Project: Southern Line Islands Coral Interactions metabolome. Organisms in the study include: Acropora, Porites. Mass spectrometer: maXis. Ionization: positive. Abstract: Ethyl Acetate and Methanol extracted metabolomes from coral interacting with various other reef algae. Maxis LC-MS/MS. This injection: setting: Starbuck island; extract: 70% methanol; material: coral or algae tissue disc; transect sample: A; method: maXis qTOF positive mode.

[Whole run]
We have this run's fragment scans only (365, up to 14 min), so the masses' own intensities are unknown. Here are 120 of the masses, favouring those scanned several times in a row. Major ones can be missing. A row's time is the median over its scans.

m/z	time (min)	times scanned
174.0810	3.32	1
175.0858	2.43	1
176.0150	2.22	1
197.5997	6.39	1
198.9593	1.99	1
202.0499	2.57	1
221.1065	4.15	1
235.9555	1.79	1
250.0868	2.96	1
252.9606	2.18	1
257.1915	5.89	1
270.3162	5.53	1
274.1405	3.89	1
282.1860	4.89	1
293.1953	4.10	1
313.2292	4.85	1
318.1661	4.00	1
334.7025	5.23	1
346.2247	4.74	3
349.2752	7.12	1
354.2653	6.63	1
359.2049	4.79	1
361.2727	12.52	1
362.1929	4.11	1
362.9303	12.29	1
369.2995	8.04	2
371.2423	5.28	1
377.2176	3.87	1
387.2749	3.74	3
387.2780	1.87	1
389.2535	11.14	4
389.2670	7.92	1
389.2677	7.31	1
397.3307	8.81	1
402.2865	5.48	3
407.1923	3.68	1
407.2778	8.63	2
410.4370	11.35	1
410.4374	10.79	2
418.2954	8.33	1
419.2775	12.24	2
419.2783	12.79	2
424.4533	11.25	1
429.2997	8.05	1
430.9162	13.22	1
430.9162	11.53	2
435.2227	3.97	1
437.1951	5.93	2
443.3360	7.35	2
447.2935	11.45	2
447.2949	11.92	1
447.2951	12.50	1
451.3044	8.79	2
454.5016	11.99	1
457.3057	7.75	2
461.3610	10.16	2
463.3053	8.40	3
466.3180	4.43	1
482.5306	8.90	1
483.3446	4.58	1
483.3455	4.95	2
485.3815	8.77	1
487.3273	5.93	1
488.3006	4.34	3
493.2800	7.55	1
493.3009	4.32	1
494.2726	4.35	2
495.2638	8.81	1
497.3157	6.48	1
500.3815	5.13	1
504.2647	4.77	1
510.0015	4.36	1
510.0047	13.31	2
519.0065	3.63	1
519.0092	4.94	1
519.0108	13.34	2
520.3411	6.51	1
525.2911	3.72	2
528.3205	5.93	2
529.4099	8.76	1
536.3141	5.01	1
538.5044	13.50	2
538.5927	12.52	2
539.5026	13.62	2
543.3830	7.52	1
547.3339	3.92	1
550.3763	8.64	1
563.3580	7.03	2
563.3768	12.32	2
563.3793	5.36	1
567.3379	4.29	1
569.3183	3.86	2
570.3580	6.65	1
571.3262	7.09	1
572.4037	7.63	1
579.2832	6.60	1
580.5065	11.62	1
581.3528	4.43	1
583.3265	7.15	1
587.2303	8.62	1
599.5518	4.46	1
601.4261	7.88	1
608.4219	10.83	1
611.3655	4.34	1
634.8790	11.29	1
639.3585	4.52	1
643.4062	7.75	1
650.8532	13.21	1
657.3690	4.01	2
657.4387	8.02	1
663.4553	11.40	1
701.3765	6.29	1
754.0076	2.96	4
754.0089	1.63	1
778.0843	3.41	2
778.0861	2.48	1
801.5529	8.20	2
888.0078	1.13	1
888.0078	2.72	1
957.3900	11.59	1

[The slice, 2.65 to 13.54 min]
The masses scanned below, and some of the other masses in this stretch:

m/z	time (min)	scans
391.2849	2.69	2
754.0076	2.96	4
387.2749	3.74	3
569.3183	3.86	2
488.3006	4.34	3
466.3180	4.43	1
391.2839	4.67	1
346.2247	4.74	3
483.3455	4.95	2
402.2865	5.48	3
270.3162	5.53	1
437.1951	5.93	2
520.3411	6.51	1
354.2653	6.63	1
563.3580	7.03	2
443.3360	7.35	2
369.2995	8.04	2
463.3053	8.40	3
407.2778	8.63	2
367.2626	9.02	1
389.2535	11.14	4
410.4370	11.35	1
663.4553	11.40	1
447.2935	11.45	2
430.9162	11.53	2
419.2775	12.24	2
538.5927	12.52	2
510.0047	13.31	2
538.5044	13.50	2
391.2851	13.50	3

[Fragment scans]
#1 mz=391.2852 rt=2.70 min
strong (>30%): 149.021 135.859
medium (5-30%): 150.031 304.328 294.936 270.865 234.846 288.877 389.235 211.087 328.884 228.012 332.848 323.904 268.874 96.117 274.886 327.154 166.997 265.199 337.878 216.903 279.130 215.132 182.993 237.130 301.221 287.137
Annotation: Composition C24H39O4+; not identified further. A better scan would help confirm this. Some main peaks are unassigned, so the spectrum may be mixed.

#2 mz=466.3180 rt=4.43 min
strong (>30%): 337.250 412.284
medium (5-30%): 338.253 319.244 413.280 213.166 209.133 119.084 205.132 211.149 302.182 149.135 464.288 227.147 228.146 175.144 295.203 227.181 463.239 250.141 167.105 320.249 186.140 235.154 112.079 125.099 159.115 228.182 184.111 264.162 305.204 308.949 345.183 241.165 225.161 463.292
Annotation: Composition C26H44NO6+; not identified further.
Assigned peaks: m/z 412.284 C26H38NO3+ (3 H2O lost) | m/z 337.250 C24H33O+ | m/z 319.244 C24H31+ | m/z 264.162 C15H22NO3+ | m/z 235.154 C11H23O5+ | m/z 227.181 C17H23+ | m/z 213.166 C16H21+ | m/z 211.149 C16H19+ | m/z 209.133 C16H17+ | m/z 184.111 C13H14N+ | m/z 167.105 C10H15O2+ | m/z 119.084 C9H11+

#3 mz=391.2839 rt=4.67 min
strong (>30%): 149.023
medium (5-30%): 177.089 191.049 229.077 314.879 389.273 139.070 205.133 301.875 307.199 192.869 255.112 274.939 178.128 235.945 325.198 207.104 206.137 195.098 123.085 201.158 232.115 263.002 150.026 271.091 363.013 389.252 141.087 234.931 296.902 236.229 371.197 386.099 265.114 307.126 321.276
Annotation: Tentative composition C24H39O4+. Some main peaks are unassigned, so the spectrum may be mixed.

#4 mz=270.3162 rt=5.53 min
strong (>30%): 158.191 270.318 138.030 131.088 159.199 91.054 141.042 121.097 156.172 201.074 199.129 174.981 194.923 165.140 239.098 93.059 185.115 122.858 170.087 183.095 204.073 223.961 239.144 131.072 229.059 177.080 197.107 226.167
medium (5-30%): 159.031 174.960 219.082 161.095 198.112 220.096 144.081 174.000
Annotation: Tentative composition C18H40N+. Some main peaks are unassigned, so the spectrum may be mixed.

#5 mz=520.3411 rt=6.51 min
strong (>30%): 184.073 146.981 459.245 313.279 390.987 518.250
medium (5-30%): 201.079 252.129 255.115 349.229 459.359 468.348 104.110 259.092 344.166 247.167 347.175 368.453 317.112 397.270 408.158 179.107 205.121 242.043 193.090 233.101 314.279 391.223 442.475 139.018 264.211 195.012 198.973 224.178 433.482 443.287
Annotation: Tentative composition C26H51NO7P+.

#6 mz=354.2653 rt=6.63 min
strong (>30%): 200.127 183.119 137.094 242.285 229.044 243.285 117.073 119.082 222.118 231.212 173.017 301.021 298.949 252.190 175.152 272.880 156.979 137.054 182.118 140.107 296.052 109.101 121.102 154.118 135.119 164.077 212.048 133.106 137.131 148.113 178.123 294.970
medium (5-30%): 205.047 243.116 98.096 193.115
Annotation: Tentative composition C20H36NO4+. Some main peaks are unassigned, so the spectrum may be mixed.

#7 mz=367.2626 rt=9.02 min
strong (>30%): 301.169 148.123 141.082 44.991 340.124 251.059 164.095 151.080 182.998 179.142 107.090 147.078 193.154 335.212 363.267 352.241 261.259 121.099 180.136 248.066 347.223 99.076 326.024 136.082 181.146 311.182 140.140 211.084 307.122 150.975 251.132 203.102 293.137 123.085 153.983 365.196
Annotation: Tentative composition C23H36NaO2+. Another ion of the same compound would help confirm this. Some main peaks are unassigned, so the spectrum may be mixed.

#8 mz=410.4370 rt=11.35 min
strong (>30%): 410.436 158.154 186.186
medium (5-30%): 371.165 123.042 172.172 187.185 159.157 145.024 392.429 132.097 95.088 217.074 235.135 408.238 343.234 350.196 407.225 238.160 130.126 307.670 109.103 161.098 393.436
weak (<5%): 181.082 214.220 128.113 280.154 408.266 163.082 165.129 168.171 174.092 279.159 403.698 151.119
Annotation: Tentative composition C27H56NO+.
Assigned peaks: m/z 410.436 C27H56NO+ (precursor) | m/z 392.429 C27H54N+ (H2O lost) | m/z 186.186 C11H24NO+ | m/z 158.154 C9H20NO+ | m/z 109.103 C8H13+

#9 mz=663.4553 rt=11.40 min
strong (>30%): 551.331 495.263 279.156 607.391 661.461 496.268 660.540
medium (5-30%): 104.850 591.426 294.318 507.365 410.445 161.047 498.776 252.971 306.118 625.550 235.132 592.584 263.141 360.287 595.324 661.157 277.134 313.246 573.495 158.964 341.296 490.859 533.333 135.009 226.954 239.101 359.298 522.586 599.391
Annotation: Tentative composition C42H64O4P+.

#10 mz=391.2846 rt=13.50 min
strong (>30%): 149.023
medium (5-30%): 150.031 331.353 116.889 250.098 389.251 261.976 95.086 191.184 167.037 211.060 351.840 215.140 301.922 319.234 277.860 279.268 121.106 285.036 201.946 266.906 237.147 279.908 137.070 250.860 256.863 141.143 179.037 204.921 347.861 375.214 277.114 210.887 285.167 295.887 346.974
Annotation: Tentative composition C24H39O4+. Some main peaks are unassigned, so the spectrum may be mixed.

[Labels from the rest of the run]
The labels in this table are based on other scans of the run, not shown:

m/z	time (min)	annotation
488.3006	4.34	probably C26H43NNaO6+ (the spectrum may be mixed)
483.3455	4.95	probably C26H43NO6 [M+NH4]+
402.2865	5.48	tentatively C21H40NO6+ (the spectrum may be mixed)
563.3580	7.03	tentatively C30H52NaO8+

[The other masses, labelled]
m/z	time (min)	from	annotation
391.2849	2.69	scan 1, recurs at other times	probably C24H39O4+ (the spectrum may be mixed) (perhaps background, or a peak's tail)
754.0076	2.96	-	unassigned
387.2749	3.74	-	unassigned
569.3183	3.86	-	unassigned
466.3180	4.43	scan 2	C26H44NO6+
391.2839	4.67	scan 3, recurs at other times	tentatively C24H39O4+ (the spectrum may be mixed) (perhaps background, or a peak's tail)
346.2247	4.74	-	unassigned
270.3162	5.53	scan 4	tentatively C18H40N+ (the spectrum may be mixed)
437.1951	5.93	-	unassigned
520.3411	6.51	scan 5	tentatively C26H51NO7P+
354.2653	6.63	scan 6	tentatively C20H36NO4+ (the spectrum may be mixed)
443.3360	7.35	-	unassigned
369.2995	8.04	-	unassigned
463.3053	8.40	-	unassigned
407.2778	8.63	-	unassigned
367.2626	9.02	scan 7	tentatively C23H36NaO2+ (the spectrum may be mixed)
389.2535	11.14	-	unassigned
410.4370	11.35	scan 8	tentatively C27H56NO+
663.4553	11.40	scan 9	tentatively C42H64O4P+
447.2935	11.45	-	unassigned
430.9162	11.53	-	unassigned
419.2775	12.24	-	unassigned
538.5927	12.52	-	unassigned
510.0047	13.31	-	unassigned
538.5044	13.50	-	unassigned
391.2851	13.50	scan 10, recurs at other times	tentatively C24H39O4+ (the spectrum may be mixed) (perhaps background, or a peak's tail)